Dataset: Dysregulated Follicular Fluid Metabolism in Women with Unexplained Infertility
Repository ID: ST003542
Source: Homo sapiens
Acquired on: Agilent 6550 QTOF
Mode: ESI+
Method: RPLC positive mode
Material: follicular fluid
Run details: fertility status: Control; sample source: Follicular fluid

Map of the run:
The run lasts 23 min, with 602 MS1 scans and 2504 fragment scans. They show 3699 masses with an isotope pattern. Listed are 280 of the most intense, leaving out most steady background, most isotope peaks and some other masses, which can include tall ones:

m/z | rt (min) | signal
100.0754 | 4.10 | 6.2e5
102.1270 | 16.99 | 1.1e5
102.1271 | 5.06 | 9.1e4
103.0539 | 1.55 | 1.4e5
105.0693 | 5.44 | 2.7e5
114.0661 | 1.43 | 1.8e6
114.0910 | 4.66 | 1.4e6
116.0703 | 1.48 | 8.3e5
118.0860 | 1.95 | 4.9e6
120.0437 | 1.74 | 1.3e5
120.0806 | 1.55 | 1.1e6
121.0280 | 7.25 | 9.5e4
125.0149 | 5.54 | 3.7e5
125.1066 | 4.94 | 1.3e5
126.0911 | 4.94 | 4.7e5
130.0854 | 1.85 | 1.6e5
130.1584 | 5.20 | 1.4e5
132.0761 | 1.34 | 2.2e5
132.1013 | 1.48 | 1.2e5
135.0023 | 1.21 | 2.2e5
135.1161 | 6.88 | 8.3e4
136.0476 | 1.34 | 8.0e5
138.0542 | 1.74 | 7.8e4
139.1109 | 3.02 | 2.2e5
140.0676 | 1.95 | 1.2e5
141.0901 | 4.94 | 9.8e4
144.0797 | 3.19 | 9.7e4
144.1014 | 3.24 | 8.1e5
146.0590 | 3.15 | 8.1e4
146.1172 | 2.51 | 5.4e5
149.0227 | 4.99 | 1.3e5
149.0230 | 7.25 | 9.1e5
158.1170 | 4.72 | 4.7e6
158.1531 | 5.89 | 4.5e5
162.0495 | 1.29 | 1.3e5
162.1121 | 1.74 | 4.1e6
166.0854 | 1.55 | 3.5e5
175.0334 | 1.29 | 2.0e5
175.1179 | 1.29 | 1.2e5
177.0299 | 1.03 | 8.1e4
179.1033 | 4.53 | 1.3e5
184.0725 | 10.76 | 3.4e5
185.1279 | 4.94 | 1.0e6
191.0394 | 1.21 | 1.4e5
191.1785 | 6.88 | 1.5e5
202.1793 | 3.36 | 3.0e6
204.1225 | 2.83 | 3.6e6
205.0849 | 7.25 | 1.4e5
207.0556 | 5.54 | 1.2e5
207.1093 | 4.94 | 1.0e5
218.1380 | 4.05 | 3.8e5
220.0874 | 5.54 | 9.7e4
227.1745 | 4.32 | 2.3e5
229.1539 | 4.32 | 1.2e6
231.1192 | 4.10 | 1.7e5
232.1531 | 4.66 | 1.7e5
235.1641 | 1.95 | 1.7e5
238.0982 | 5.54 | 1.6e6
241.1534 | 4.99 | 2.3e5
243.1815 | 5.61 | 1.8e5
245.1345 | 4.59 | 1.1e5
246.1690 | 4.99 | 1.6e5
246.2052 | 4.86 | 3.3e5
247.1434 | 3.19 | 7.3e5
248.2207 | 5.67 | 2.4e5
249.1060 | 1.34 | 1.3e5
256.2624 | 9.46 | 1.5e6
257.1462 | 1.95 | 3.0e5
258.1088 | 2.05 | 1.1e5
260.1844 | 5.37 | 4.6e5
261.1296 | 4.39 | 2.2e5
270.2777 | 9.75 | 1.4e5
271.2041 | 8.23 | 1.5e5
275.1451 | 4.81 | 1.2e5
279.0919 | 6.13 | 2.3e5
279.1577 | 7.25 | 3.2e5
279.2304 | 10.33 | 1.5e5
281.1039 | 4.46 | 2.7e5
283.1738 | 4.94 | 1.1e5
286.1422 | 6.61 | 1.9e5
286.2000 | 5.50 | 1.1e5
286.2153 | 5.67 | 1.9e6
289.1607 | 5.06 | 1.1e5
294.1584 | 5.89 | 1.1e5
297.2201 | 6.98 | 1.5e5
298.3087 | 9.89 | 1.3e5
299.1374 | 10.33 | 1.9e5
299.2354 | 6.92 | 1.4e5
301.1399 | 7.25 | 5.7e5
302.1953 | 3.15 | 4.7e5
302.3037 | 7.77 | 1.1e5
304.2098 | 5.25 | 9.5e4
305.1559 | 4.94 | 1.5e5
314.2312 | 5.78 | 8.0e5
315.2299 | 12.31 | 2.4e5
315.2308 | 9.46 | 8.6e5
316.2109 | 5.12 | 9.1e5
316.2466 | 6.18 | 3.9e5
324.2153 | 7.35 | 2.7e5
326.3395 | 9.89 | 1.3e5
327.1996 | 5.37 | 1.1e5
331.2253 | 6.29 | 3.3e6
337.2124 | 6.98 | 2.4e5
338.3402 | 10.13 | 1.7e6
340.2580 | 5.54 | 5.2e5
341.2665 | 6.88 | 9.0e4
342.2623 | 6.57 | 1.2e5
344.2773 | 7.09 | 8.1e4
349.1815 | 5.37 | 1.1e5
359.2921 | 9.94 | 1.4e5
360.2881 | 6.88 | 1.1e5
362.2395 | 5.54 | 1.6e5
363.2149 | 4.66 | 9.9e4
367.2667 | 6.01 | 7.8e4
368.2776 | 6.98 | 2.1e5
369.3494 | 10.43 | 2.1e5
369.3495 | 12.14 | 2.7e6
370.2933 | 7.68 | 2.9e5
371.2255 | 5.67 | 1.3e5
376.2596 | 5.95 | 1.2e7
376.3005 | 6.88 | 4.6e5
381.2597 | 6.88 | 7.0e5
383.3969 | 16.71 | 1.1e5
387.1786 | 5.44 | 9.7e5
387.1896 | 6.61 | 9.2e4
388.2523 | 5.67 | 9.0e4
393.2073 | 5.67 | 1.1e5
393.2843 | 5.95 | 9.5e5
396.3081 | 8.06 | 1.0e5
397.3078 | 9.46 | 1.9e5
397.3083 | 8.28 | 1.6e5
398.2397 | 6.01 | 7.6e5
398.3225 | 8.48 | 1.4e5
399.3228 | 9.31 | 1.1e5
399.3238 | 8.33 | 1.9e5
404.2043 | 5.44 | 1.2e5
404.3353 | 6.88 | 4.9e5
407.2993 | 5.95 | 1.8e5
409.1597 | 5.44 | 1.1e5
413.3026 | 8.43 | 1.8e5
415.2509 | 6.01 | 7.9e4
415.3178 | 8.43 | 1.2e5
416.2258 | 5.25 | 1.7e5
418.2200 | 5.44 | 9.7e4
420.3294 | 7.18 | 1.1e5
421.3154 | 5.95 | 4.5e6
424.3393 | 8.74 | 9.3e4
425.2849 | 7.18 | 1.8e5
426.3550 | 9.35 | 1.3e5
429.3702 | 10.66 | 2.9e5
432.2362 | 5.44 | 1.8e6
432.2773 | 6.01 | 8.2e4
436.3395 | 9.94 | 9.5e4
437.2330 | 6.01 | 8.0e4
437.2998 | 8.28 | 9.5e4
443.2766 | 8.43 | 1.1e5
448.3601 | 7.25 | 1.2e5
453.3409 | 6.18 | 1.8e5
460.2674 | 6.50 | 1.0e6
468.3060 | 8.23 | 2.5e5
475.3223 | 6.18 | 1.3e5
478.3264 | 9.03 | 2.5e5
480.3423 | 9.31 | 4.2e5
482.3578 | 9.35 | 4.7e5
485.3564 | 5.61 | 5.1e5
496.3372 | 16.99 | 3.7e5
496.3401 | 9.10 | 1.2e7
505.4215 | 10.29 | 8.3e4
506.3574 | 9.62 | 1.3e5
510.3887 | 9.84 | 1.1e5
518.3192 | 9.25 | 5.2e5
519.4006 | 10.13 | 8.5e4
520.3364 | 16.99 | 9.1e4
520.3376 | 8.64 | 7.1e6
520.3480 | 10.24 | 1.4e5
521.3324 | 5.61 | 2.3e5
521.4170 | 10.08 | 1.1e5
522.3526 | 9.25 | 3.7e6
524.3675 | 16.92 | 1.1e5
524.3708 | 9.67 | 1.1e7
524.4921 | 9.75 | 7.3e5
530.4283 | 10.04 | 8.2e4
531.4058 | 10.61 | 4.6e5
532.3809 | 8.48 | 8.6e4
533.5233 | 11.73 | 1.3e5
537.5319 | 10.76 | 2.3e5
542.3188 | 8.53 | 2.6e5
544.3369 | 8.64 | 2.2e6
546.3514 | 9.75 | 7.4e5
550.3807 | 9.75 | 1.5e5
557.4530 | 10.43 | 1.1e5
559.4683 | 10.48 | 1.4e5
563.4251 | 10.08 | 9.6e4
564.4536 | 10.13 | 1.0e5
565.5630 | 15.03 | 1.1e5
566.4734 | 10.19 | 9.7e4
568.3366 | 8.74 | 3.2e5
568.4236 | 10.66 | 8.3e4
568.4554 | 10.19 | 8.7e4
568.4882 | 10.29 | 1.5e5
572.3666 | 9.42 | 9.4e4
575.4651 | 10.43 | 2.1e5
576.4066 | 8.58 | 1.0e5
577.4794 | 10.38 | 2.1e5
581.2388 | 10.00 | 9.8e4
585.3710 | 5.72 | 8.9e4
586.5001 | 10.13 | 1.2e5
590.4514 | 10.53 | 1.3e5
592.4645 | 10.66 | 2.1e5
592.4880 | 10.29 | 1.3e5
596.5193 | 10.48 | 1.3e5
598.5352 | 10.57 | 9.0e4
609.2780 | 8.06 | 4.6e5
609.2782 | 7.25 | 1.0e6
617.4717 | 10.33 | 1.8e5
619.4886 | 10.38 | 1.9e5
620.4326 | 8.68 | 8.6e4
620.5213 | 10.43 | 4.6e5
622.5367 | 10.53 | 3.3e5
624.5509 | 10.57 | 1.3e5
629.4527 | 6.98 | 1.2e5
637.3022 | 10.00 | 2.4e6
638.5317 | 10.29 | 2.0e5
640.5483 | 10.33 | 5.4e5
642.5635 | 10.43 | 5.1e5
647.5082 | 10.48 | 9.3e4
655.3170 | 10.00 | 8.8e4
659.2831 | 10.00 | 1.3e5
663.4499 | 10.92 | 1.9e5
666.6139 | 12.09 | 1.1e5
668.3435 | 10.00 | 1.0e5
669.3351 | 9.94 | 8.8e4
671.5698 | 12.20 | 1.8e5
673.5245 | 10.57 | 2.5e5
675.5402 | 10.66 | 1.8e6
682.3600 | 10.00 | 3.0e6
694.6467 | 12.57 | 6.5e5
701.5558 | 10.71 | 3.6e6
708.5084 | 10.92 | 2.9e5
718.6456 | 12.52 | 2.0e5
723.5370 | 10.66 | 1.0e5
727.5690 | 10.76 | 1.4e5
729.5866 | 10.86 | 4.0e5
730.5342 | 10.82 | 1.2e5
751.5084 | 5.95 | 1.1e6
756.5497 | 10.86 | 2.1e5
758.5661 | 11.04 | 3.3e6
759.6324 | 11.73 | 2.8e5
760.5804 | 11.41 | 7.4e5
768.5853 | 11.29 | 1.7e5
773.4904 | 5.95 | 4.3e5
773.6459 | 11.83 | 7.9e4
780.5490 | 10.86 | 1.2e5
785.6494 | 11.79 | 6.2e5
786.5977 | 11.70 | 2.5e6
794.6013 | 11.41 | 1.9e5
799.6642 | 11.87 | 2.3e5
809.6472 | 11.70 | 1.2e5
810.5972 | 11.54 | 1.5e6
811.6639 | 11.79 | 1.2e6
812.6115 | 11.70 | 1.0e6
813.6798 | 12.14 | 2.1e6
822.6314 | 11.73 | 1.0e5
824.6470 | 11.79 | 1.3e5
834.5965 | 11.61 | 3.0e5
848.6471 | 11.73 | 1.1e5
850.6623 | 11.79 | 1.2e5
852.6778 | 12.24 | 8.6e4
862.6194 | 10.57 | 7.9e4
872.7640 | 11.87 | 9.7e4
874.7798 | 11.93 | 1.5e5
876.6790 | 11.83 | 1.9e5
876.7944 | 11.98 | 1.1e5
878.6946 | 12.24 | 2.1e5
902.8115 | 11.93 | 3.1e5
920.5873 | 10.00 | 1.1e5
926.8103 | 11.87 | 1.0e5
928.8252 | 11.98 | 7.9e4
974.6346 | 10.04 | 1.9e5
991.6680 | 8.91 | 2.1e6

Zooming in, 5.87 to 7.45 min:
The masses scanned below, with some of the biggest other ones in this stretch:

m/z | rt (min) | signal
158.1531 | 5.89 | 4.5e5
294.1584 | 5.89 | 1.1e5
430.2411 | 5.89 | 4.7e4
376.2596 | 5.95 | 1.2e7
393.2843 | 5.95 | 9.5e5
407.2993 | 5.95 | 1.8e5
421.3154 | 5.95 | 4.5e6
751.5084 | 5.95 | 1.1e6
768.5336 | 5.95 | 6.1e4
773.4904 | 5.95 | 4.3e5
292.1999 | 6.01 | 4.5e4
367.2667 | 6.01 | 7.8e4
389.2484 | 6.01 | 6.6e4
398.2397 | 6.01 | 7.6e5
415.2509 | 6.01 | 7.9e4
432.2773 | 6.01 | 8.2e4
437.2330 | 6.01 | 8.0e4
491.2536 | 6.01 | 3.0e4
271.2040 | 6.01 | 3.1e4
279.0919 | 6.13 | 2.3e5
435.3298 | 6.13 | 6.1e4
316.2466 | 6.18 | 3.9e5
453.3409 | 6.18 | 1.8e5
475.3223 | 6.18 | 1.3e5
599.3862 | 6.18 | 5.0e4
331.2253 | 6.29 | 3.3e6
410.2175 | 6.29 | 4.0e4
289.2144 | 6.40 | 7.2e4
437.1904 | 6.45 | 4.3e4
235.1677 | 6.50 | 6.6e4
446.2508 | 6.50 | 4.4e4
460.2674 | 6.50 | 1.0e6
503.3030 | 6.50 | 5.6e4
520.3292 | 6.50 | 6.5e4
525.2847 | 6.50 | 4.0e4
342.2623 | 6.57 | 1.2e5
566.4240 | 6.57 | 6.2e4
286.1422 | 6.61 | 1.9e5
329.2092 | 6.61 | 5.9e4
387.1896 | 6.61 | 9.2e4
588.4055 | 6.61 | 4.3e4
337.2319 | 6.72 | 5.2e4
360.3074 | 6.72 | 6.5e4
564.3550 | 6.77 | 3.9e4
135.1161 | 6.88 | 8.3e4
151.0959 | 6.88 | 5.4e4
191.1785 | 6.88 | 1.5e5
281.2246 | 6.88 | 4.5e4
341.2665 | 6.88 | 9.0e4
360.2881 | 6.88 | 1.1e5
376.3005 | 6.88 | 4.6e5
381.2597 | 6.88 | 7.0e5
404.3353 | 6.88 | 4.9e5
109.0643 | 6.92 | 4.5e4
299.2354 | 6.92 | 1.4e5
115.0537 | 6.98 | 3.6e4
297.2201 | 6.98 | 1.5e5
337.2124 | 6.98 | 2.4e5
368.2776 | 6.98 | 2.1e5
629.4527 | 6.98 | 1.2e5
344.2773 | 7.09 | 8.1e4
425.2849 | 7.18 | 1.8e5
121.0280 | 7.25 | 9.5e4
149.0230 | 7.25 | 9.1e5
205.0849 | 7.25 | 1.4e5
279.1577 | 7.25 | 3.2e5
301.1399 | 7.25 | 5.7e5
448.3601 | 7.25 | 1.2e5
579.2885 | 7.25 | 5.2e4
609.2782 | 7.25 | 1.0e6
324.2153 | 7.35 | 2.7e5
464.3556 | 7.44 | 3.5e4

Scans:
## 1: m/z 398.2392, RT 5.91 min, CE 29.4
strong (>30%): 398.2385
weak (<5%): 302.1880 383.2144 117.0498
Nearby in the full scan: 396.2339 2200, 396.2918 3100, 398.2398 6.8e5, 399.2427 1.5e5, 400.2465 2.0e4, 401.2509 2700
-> The ion is C21H33N3NaO3+. Another ion of the same compound would help confirm this.

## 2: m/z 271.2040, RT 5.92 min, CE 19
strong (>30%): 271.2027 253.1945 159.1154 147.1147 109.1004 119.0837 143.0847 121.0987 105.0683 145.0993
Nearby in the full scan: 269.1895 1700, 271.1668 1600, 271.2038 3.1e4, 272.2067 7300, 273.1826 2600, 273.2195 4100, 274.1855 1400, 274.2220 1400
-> The ion is C19H27O+. Confidence 1.00. Class: Steroids and steroid derivatives.
Annotated peaks: 105.0683 C8H9+ (loss of C11H18O); 109.1004 C8H13+ (loss of C11H14O); 143.0847 C11H11+ (loss of C8H16O); 145.0993 C11H13+ (loss of C8H14O); 159.1154 C12H15+ (loss of C7H12O); 253.1945 C19H25+ (loss of H2O); 271.2027 precursor

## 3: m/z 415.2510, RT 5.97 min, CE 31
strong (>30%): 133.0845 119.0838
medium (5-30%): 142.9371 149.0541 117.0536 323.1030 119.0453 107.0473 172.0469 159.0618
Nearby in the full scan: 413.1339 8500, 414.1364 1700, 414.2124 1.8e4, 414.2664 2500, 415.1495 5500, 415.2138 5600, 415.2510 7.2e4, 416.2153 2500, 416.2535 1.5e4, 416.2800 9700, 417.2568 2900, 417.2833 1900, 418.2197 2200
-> [M+H]+ of C18H38O10; best candidate, uncertain: Nonaethylene glycol, OCCOCCOCCOCCOCCOCCOCCOCCOCCO. Confidence 0.52.
Annotated peaks: 117.0536 C5H9O3+; 119.0838 C9H11+; 133.0845 C6H13O3+
Chance of each structure for C18H38O10 [M+H]+: Nonaethylene glycol, OCCOCCOCCOCCOCCOCCOCCOCCOCCO, p=0.52; none of these, p=0.48

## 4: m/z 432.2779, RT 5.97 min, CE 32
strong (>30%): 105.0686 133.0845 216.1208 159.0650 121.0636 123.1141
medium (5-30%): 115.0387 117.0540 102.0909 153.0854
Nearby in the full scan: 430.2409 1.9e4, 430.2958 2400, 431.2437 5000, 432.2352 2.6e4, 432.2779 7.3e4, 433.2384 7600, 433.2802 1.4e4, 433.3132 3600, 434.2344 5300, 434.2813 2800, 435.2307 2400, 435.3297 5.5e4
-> Tentative composition C18H42NO10+. Another ion of the same compound would help confirm this. Confidence 0.70.
Annotated peaks: 105.0686 C8H9+; 115.0387 C5H7O3+; 117.0540 C5H9O3+; 121.0636 C8H9O+; 133.0845 C6H13O3+; 159.0650 C7H11O4+; 216.1208 C10H18NO4+

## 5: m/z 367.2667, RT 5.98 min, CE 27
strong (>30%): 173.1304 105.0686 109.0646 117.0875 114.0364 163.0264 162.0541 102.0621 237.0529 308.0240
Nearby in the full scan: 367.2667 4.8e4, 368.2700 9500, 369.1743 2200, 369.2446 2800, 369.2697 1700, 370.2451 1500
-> Fragments with one fitting formula: 109.0646 C7H9O+, 105.0686 C8H9+. No confident formula. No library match.

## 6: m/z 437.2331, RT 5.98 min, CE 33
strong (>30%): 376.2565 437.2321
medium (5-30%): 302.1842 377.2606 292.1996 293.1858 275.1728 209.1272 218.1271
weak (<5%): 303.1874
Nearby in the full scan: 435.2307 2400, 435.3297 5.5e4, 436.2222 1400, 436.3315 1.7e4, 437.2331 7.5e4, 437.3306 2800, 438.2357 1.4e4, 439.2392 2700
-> Elutes with scan 3, and the two masses fit one molecule, C18H38O10, as [M+H]+ there and [M+Na]+ here. That would make the ion C18H38NaO10+.

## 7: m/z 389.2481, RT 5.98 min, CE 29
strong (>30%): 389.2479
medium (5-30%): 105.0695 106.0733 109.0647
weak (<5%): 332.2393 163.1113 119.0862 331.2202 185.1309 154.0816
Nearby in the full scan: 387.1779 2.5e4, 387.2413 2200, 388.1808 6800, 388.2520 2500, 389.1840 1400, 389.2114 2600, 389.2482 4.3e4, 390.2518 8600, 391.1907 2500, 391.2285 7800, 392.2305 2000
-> Fragments with one fitting formula: 163.1113 C11H15O+, 109.0647 C7H9O+, 105.0695 C8H9+. No confident formula. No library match.

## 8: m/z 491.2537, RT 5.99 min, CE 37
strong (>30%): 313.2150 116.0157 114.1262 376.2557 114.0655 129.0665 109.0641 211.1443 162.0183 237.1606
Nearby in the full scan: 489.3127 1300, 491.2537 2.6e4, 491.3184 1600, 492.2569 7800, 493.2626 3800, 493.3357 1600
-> Fragments with one fitting formula: 114.0655 C4H8N3O+, 109.0641 C7H9O+. No confident formula. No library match.

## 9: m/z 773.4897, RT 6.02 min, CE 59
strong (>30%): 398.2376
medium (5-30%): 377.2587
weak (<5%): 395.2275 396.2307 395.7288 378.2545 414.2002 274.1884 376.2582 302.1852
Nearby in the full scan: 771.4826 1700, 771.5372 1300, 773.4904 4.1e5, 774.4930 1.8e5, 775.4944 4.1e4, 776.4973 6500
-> Comes out with scan 1, and the two masses fit one molecule, C21H33N3O3, as [M+Na]+ there and [2M+Na]+ here. [2M+Na]+ of C21H33N3O3; best candidate, uncertain: CC(C)(C)C(=O)Nc1cc(NC(=O)C(C)(C)C)cc(NC(=O)C(C)(C)C)c1. Confidence 0.65. Class: Benzene and substituted derivatives. Another ion of the same compound would help confirm this.

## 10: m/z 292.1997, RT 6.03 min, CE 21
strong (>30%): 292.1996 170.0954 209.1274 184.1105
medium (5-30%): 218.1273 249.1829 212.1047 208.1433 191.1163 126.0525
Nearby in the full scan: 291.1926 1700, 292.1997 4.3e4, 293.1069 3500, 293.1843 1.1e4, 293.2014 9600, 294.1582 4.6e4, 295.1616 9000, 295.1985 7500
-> C16H26N3O2+; most likely C16H25N3O2 as [M+H]+. No structure assigned. Confidence 0.92. Class: Organonitrogen compounds. This scan alone may not settle the call.
Annotated peaks: 184.1105 C13H14N+; 191.1163 C11H15N2O+ (loss of C5H11NO); 208.1433 C11H18N3O+ (loss of C5H8O); 209.1274 C11H17N2O2+ (loss of C5H9N); 218.1273 C12H16N3O+ (loss of C4H10O); 292.1996 precursor

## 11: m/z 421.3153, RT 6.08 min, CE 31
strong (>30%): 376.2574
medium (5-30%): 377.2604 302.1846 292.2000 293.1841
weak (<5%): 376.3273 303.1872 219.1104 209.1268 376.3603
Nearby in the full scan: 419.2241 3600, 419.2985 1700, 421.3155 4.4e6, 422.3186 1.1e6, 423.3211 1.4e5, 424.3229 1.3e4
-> Precursor loses C2H7N to 376.2574. Formula candidates: C23H41N4O3+ 0.59. Top candidate: [M+H]+ of C23H40N4O3. Assuming C23H41N4O3+: assigned ions: 376.2574 C21H34N3O3+, 293.1841 C16H25N2O3+, 292.2000 C16H26N3O2+. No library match.

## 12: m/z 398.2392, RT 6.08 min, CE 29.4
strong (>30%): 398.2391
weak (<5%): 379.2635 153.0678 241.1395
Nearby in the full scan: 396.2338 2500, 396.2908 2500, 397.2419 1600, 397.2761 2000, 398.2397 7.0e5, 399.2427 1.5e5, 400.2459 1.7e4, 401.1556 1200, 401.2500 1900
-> Elutes with scan 9, and the two masses fit one molecule, C21H33N3O3, as [2M+Na]+ there and [M+Na]+ here. That would make the ion C21H33N3NaO3+.

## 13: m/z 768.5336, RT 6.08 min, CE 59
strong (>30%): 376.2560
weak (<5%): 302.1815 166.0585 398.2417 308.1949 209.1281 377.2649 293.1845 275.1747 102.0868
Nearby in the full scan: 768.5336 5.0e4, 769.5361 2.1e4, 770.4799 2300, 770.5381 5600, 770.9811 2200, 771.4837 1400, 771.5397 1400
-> Appears at about the same time as scan 9, and together they fit one molecule, C21H33N3O3, as [2M+Na]+ there and [2M+NH4]+ here. [2M+NH4]+ of C21H33N3O3; best candidate, uncertain: CC(C)(C)C(=O)Nc1cc(NC(=O)C(C)(C)C)cc(NC(=O)C(C)(C)C)c1. Confidence 0.65. Class: Benzene and substituted derivatives. Another ion of the same compound would help confirm this.
Annotated peaks: 376.2560 C21H34N3O3+

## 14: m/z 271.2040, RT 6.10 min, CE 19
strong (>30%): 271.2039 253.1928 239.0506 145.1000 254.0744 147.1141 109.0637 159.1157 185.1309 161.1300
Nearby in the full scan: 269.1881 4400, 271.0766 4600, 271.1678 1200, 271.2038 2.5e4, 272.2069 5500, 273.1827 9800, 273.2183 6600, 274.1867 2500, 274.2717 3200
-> The ion is C19H27O+. Confidence 0.98.
Annotated peaks: 109.0637 C7H9O+ (loss of C12H18); 145.1000 C11H13+ (loss of C8H14O); 159.1157 C12H15+ (loss of C7H12O); 185.1309 C14H17+ (loss of C5H10O); 253.1928 C19H25+ (loss of H2O); 271.2039 precursor

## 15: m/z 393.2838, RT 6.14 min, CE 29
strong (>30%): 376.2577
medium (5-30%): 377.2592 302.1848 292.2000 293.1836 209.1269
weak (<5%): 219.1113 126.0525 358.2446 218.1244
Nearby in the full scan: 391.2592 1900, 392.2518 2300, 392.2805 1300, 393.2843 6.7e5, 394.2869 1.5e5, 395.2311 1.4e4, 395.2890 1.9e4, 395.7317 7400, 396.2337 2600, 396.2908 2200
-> Elutes with scan 9, and together they fit one molecule, C21H33N3O3, as [2M+Na]+ there and [M+NH4]+ here. So this ion is probably C21H37N4O3+.
Annotated peaks: 209.1269 C11H17N2O2+ (loss of C10H20N2O); 292.2000 C16H26N3O2+ (loss of C5H11NO); 293.1836 C16H25N2O3+ (loss of C5H12N2); 302.1848 C19H26O3+•; 376.2577 C21H34N3O3+ (loss of NH3)
Chance of each structure for C21H33N3O3 [M+NH4]+: CC(C)(C)C(=O)Nc1cc(NC(=O)C(C)(C)C)cc(NC(=O)C(C)(C)C)c1, p=0.55; N-[3,5-bis(2-methylbutanoylamino)phenyl]-2-methylbutanamide, CCC(C)C(=O)Nc1cc(NC(=O)C(C)CC)cc(NC(=O)C(C)CC)c1, p=0.05; none of these, p=0.40

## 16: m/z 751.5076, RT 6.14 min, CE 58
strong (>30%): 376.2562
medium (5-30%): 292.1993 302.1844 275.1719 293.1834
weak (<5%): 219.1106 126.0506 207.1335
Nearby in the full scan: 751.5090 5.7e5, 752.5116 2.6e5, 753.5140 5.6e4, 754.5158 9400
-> Elutes with scan 9, and the two masses fit one molecule, C21H33N3O3, as [2M+Na]+ there and [2M+H]+ here. That would make the ion C42H67N6O6+.
Annotated peaks: 292.1993 C16H26N3O2+; 293.1834 C16H25N2O3+; 302.1844 C17H24N3O2+; 376.2562 C21H34N3O3+

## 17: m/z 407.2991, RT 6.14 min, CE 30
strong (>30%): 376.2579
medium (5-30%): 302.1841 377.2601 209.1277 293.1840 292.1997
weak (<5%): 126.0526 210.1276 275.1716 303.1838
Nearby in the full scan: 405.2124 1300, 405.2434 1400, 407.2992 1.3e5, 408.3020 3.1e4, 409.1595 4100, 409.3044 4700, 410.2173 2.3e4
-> Precursor loses CH5N to 376.2579. Formula candidates: C22H39N4O3+ 0.58. Top candidate: [M+H]+ of C22H38N4O3. Assuming C22H39N4O3+: fragment formulas: 376.2579 C21H34N3O3+, 293.1840 C16H25N2O3+, 292.1997 C16H26N3O2+, 209.1277 C11H17N2O2+. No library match.

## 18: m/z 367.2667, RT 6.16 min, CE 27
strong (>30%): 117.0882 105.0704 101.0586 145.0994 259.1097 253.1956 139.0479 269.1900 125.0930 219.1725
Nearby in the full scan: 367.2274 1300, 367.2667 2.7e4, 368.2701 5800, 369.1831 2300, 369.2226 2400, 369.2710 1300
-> No confident formula. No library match.

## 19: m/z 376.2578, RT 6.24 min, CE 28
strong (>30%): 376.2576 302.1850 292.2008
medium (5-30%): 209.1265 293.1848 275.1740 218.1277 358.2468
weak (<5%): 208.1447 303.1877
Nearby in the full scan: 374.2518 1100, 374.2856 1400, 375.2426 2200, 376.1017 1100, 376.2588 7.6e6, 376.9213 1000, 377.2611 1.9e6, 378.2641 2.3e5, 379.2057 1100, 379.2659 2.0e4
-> The ion is C21H34N3O3+. Confidence 0.94.
Annotated peaks: 209.1265 C11H17N2O2+ (loss of C10H17NO); 218.1277 C12H16N3O+ (loss of C9H18O2); 275.1740 C16H23N2O2+ (loss of C5H11NO); 292.2008 C16H26N3O2+ (loss of C5H8O); 293.1848 C16H25N2O3+ (loss of C5H9N); 302.1850 C17H24N3O2+ (loss of C4H10O); 358.2468 C21H32N3O2+ (loss of H2O); 376.2576 precursor

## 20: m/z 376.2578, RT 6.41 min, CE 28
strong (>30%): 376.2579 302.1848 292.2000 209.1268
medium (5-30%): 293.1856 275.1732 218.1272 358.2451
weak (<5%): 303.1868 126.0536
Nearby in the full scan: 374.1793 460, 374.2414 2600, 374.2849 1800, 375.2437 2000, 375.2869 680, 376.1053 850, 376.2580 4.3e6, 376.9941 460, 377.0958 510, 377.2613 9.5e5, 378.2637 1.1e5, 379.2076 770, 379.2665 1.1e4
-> The ion is C21H34N3O3+. Confidence 0.94. Class: Benzene and substituted derivatives.
Annotated peaks: 126.0536 C6H8NO2+; 209.1268 C11H17N2O2+ (loss of C10H17NO); 218.1272 C12H16N3O+ (loss of C9H18O2); 275.1732 C16H23N2O2+ (loss of C5H11NO); 292.2000 C16H26N3O2+ (loss of C5H8O); 293.1856 C19H23N3+•; 302.1848 C17H24N3O2+ (loss of C4H10O); 358.2451 C21H32N3O2+ (loss of H2O); 376.2579 precursor

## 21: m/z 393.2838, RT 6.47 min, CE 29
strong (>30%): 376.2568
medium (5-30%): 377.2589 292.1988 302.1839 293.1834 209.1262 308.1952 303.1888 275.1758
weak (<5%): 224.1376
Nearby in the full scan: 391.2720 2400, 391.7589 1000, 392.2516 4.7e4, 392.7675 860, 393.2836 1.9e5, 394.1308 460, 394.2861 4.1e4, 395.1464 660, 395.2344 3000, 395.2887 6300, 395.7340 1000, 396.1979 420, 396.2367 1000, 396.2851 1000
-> This mass peaks at the same time as that of scan 9, and together they fit one molecule, C21H33N3O3, as [2M+Na]+ there and [M+NH4]+ here. That would make the ion C21H37N4O3+.
Annotated peaks: 209.1262 C11H17N2O2+ (loss of C10H20N2O); 224.1376 C11H18N3O2+ (loss of C10H19NO); 292.1988 C16H26N3O2+ (loss of C5H11NO); 293.1834 C16H25N2O3+ (loss of C5H12N2); 308.1952 C16H26N3O3+ (loss of C5H11N); 376.2568 C21H34N3O3+ (loss of NH3)
Chance of each structure for C21H33N3O3 [M+NH4]+: CC(C)(C)C(=O)Nc1cc(NC(=O)C(C)(C)C)cc(NC(=O)C(C)(C)C)c1, p=0.54; N-[3,5-bis(2-methylbutanoylamino)phenyl]-2-methylbutanamide, CCC(C)C(=O)Nc1cc(NC(=O)C(C)CC)cc(NC(=O)C(C)CC)c1, p=0.05; none of these, p=0.41

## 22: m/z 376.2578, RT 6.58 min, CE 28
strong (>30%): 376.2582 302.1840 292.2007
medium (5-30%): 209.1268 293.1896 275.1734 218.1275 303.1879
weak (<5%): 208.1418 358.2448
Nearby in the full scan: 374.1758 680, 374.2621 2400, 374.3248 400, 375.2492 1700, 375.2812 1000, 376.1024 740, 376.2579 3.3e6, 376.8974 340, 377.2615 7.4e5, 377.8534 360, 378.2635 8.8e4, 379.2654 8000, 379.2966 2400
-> The ion is C21H34N3O3+. Confidence 0.94.
Annotated peaks: 209.1268 C11H17N2O2+ (loss of C10H17NO); 218.1275 C12H16N3O+ (loss of C9H18O2); 275.1734 C16H23N2O2+ (loss of C5H11NO); 292.2007 C16H26N3O2+ (loss of C5H8O); 302.1840 C17H24N3O2+ (loss of C4H10O); 376.2582 precursor

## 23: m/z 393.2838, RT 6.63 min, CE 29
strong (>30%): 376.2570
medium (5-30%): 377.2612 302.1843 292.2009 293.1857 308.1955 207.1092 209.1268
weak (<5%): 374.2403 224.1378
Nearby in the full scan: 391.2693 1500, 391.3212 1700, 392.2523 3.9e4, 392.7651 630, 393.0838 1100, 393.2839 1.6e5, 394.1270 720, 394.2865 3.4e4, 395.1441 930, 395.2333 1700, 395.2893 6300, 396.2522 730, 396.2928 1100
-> This mass peaks at the same time as that of scan 9, and the two masses fit one molecule, C21H33N3O3, as [2M+Na]+ there and [M+NH4]+ here. That would make the ion C21H37N4O3+.
Annotated peaks: 209.1268 C11H17N2O2+ (loss of C10H20N2O); 292.2009 C16H26N3O2+ (loss of C5H11NO); 293.1857 C19H23N3+•; 302.1843 C19H26O3+•; 308.1955 C16H26N3O3+ (loss of C5H11N); 376.2570 C21H34N3O3+ (loss of NH3)
Chance of each structure for C21H33N3O3 [M+NH4]+: CC(C)(C)C(=O)Nc1cc(NC(=O)C(C)(C)C)cc(NC(=O)C(C)(C)C)c1, p=0.54; N-[3,5-bis(2-methylbutanoylamino)phenyl]-2-methylbutanamide, CCC(C)C(=O)Nc1cc(NC(=O)C(C)CC)cc(NC(=O)C(C)CC)c1, p=0.05; none of these, p=0.41

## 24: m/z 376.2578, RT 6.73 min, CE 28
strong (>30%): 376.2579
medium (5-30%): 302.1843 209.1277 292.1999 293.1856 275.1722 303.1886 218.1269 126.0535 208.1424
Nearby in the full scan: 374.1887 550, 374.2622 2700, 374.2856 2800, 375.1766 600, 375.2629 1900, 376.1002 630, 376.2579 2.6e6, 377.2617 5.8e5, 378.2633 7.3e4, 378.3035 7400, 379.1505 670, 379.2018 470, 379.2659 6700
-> The ion is C21H34N3O3+. Confidence 0.94.
Annotated peaks: 126.0535 C6H8NO2+; 208.1424 C11H18N3O+ (loss of C10H16O2); 209.1277 C11H17N2O2+ (loss of C10H17NO); 218.1269 C12H16N3O+ (loss of C9H18O2); 292.1999 C16H26N3O2+ (loss of C5H8O); 293.1856 C16H25N2O3+ (loss of C5H9N); 302.1843 C17H24N3O2+ (loss of C4H10O); 376.2579 precursor

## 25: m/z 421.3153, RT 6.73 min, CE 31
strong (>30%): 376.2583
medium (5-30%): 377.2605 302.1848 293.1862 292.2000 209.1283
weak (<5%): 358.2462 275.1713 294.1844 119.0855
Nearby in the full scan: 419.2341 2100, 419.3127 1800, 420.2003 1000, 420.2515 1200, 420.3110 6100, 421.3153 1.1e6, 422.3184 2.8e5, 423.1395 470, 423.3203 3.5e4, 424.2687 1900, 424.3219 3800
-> Precursor loses C2H7N to 376.2583. Formula candidates: C23H41N4O3+ 0.47. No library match.

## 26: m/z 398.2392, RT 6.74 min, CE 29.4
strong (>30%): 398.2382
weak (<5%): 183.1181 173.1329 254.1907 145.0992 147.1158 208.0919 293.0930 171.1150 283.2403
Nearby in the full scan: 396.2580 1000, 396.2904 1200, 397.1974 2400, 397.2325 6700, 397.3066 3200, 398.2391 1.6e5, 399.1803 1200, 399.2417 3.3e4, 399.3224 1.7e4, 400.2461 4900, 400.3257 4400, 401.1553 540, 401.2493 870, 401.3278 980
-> This mass peaks at the same time as that of scan 9, and the two masses fit one molecule, C21H33N3O3, as [2M+Na]+ there and [M+Na]+ here. That would make the ion C21H33N3NaO3+.

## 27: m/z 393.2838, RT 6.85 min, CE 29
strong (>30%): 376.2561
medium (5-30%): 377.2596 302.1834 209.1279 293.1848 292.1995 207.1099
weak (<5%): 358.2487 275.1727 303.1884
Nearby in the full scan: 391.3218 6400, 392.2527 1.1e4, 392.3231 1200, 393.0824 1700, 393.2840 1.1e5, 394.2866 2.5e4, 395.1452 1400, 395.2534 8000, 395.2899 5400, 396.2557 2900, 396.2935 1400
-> This mass peaks at the same time as that of scan 9, and together they fit one molecule, C21H33N3O3, as [2M+Na]+ there and [M+NH4]+ here. So this ion is probably C21H37N4O3+.
Annotated peaks: 209.1279 C11H17N2O2+ (loss of C10H20N2O); 292.1995 C16H26N3O2+ (loss of C5H11NO); 293.1848 C16H25N2O3+ (loss of C5H12N2); 376.2561 C21H34N3O3+ (loss of NH3)
Chance of each structure for C21H33N3O3 [M+NH4]+: CC(C)(C)C(=O)Nc1cc(NC(=O)C(C)(C)C)cc(NC(=O)C(C)(C)C)c1, p=0.54; N-[3,5-bis(2-methylbutanoylamino)phenyl]-2-methylbutanamide, CCC(C)C(=O)Nc1cc(NC(=O)C(C)CC)cc(NC(=O)C(C)CC)c1, p=0.05; none of these, p=0.41

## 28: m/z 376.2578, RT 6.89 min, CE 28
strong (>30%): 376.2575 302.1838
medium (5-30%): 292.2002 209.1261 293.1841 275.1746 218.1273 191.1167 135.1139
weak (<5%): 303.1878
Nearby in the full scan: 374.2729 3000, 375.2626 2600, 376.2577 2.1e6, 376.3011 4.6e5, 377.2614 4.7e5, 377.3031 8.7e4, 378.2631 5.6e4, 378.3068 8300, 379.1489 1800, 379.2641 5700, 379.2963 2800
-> The ion is C21H34N3O3+. Confidence 0.94. Class: Benzene and substituted derivatives.
Annotated peaks: 191.1167 C11H15N2O+ (loss of C10H19NO2); 209.1261 C11H17N2O2+ (loss of C10H17NO); 218.1273 C12H16N3O+ (loss of C9H18O2); 275.1746 C16H23N2O2+ (loss of C5H11NO); 292.2002 C16H26N3O2+ (loss of C5H8O); 293.1841 C16H25N2O3+ (loss of C5H9N); 302.1838 C17H24N3O2+ (loss of C4H10O); 376.2575 precursor

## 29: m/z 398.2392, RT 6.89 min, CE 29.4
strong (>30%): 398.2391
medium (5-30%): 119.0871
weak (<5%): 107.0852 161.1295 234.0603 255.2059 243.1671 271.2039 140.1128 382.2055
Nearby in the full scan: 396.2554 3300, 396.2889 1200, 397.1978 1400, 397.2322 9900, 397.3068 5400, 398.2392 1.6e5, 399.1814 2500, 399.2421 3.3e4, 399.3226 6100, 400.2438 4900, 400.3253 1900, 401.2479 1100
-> This mass peaks at the same time as that of scan 9, and together they fit one molecule, C21H33N3O3, as [2M+Na]+ there and [M+Na]+ here. So this ion is probably C21H33N3NaO3+.
Annotated peaks: 107.0852 C8H11+; 243.1671 C10H24N2NaO3+ (loss of C11H9N); 271.2039 C19H27O+ (loss of C2H6N3NaO2); 398.2391 precursor

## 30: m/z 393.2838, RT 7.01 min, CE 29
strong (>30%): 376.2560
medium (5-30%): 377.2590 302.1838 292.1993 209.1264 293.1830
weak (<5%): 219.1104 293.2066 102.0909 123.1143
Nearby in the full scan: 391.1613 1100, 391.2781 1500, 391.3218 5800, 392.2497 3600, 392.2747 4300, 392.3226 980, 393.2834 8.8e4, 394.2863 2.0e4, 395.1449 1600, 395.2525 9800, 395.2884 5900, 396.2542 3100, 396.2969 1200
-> This mass peaks at the same time as that of scan 9, and together they fit one molecule, C21H33N3O3, as [2M+Na]+ there and [M+NH4]+ here. So this ion is probably C21H37N4O3+.
Annotated peaks: 209.1264 C11H17N2O2+ (loss of C10H20N2O); 219.1104 C12H15N2O2+ (loss of C9H22N2O); 292.1993 C16H26N3O2+ (loss of C5H11NO); 293.1830 C16H25N2O3+ (loss of C5H12N2); 376.2560 C21H34N3O3+ (loss of NH3)
Chance of each structure for C21H33N3O3 [M+NH4]+: CC(C)(C)C(=O)Nc1cc(NC(=O)C(C)(C)C)cc(NC(=O)C(C)(C)C)c1, p=0.54; N-[3,5-bis(2-methylbutanoylamino)phenyl]-2-methylbutanamide, CCC(C)C(=O)Nc1cc(NC(=O)C(C)CC)cc(NC(=O)C(C)CC)c1, p=0.05; none of these, p=0.41

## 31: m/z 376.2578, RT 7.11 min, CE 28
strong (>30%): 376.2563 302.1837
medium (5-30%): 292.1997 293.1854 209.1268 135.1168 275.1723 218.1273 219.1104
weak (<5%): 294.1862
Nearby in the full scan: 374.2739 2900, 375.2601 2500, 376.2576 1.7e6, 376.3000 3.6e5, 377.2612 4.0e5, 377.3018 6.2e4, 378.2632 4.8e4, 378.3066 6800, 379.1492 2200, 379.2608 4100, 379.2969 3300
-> The ion is C21H34N3O3+. Confidence 0.94.
Annotated peaks: 135.1168 C10H15+; 209.1268 C11H17N2O2+ (loss of C10H17NO); 218.1273 C12H16N3O+ (loss of C9H18O2); 219.1104 C12H15N2O2+ (loss of C9H19NO); 275.1723 C16H23N2O2+ (loss of C5H11NO); 292.1997 C16H26N3O2+ (loss of C5H8O); 293.1854 C16H25N2O3+ (loss of C5H9N); 302.1837 C17H24N3O2+ (loss of C4H10O); 376.2563 precursor

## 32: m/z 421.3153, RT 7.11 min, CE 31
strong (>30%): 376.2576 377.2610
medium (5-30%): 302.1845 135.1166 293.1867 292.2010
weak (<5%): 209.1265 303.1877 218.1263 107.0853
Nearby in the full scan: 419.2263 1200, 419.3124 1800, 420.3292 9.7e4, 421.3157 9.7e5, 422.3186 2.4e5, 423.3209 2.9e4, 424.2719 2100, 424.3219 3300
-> Precursor loses C2H7N to 376.2576. Fragments with one fitting formula: 135.1166 C10H15+. No confident formula. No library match.

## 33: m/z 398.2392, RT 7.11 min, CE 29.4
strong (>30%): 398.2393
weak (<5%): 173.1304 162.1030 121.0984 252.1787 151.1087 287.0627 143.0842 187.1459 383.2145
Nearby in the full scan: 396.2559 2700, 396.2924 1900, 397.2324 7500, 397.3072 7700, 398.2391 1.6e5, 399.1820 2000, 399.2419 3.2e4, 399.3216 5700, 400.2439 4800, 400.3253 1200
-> This mass peaks at the same time as that of scan 9, and the two masses fit one molecule, C21H33N3O3, as [2M+Na]+ there and [M+Na]+ here. [M+Na]+ of C21H33N3O3; best candidate, uncertain: CC(C)(C)C(=O)Nc1cc(NC(=O)C(C)(C)C)cc(NC(=O)C(C)(C)C)c1. Confidence 0.61. Class: Benzene and substituted derivatives. Another ion of the same compound would help confirm this.
Annotated peaks: 143.0842 C11H11+; 151.1087 C8H16NaO+; 162.1030 C11H14O+•; 173.1304 C13H17+; 383.2145 C20H30N3NaO3+•; 398.2393 precursor

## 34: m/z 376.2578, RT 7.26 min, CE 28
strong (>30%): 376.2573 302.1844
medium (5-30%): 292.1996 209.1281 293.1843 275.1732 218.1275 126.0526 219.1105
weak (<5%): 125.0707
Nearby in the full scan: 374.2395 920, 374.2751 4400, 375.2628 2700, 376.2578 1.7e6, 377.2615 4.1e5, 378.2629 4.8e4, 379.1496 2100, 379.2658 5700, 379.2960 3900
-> The ion is C21H34N3O3+. Confidence 0.94. Class: Benzene and substituted derivatives.
Annotated peaks: 125.0707 C6H9N2O+; 209.1281 C11H17N2O2+ (loss of C10H17NO); 218.1275 C12H16N3O+ (loss of C9H18O2); 219.1105 C12H15N2O2+ (loss of C9H19NO); 275.1732 C16H23N2O2+ (loss of C5H11NO); 292.1996 C16H26N3O2+ (loss of C5H8O); 293.1843 C16H25N2O3+ (loss of C5H9N); 302.1844 C17H24N3O2+ (loss of C4H10O); 376.2573 precursor

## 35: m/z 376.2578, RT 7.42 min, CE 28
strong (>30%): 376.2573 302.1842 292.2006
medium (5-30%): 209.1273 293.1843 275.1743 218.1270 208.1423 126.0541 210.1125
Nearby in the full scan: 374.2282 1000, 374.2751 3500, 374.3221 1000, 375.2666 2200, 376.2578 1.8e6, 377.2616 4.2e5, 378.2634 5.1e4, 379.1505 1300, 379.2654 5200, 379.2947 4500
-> The ion is C21H34N3O3+. Confidence 0.94. Class: Benzene and substituted derivatives.
Annotated peaks: 126.0541 C6H8NO2+; 208.1423 C11H18N3O+ (loss of C10H16O2); 209.1273 C11H17N2O2+ (loss of C10H17NO); 218.1270 C12H16N3O+ (loss of C9H18O2); 275.1743 C16H23N2O2+ (loss of C5H11NO); 292.2006 C16H26N3O2+ (loss of C5H8O); 293.1843 C16H25N2O3+ (loss of C5H9N); 302.1842 C17H24N3O2+ (loss of C4H10O); 376.2573 precursor

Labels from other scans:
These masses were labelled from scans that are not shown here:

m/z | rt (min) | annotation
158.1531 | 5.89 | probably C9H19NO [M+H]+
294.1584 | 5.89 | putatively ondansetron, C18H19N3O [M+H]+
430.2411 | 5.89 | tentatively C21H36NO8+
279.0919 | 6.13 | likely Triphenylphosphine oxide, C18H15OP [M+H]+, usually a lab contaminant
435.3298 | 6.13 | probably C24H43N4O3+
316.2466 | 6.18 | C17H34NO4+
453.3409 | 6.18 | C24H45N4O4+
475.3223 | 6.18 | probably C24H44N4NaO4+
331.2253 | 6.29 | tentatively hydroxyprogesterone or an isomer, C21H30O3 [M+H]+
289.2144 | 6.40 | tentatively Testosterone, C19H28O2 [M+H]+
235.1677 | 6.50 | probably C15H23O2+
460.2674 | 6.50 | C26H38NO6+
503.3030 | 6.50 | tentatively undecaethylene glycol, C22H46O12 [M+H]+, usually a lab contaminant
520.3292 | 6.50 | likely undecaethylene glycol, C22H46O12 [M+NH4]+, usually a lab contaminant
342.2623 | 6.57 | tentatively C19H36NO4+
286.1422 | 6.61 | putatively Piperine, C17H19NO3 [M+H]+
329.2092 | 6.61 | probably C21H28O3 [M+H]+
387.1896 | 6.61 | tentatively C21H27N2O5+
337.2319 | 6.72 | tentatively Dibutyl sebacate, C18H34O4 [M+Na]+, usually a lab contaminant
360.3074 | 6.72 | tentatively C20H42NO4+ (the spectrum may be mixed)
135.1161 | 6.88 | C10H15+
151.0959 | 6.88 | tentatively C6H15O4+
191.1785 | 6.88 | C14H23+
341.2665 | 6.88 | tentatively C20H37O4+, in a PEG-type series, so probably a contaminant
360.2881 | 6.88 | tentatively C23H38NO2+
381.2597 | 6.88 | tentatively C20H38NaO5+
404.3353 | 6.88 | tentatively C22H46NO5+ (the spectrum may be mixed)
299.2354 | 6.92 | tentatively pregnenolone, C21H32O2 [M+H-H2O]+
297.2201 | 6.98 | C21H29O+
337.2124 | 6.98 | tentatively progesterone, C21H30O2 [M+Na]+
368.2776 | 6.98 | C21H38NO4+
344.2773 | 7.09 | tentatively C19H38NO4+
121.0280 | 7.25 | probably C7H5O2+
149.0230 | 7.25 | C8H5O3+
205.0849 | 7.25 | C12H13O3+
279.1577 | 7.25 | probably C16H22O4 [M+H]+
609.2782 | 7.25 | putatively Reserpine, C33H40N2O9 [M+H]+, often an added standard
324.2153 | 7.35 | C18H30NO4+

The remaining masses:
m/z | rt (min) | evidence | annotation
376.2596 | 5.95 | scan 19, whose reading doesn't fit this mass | not assigned
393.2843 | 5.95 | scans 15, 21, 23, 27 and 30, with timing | probably [M+NH4]+ of the molecule that gives 398.2397 (C21H33N3O3), usually a lab contaminant
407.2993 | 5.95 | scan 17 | not assigned
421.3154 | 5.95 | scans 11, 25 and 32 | not assigned
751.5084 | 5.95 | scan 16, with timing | probably [2M+H]+ of the molecule that gives 398.2397 (C21H33N3O3), usually a lab contaminant
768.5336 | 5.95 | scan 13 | tentatively CC(C)(C)C(=O)Nc1cc(NC(=O)C(C)(C)C)cc(NC(=O)C(C)(C)C)c1, C21H33N3O3 [2M+NH4]+, usually a lab contaminant
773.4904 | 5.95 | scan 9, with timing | probably [2M+Na]+ of the molecule that gives 398.2397 (C21H33N3O3), usually a lab contaminant
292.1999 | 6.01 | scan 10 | probably C16H25N3O2 [M+H]+
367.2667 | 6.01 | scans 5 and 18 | not assigned
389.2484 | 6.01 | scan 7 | not assigned
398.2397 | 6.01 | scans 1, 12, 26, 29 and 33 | tentatively CC(C)(C)C(=O)Nc1cc(NC(=O)C(C)(C)C)cc(NC(=O)C(C)(C)C)c1, C21H33N3O3 [M+Na]+, usually a lab contaminant
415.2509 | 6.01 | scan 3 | tentatively Nonaethylene glycol, C18H38O10 [M+H]+, usually a lab contaminant
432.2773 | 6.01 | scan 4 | tentatively C18H42NO10+
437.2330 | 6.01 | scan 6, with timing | probably [M+Na]+ of the molecule that gives 415.2509 (tentatively Nonaethylene glycol), usually a lab contaminant
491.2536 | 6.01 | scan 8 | not assigned
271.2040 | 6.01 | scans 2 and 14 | C19H27O+
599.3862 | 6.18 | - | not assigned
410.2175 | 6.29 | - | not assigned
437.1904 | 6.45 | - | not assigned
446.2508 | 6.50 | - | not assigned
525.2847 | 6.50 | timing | probably [M+Na]+ of the molecule that gives 520.3292 (likely undecaethylene glycol), usually a lab contaminant
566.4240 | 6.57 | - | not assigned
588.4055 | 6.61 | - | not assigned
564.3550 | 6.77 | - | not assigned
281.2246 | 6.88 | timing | probably [M+H-2H2O]+ of the molecule that gives 299.2354 (tentatively pregnenolone)
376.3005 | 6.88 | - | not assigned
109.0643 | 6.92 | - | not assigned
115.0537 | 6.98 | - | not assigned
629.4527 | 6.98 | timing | probably [2M+H]+ of the molecule that gives 337.2124 (tentatively progesterone)
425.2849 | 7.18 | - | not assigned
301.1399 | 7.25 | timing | probably [M+Na]+ of the molecule that gives 279.1577 (C16H22O4)
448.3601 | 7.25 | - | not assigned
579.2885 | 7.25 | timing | probably [2M+Na]+ of the molecule that gives 279.1577 (C16H22O4)
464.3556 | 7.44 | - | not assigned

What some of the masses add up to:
- At 6.01 min, 4 masses probably come from one molecule, tentatively CC(C)(C)C(=O)Nc1cc(NC(=O)C(C)(C)C)cc(NC(=O)C(C)(C)C)c1 (C21H33N3O3), usually a lab contaminant: 398.2397 [M+Na]+, 393.2843 [M+NH4]+, 751.5084 [2M+H]+ and 773.4904 [2M+Na]+.
- At 6.01 min, 2 masses probably come from one molecule, tentatively Nonaethylene glycol (C18H38O10), usually a lab contaminant: 415.2509 [M+H]+ and 437.2330 [M+Na]+.
- At 6.50 min, 2 masses probably come from one molecule, likely undecaethylene glycol (C22H46O12), usually a lab contaminant: 520.3292 [M+NH4]+ and 525.2847 [M+Na]+.
- At 6.92 min, 2 masses probably come from one molecule, tentatively pregnenolone (C21H32O2): 299.2354 [M+H-H2O]+ and 281.2246 [M+H-2H2O]+.
- At 6.98 min, 2 masses probably come from one molecule, tentatively progesterone (C21H30O2): 337.2124 [M+Na]+ and 629.4527 [2M+H]+.
- At 7.25 min, 3 masses probably come from one molecule, C16H22O4: 279.1577 [M+H]+, 301.1399 [M+Na]+ and 579.2885 [2M+Na]+.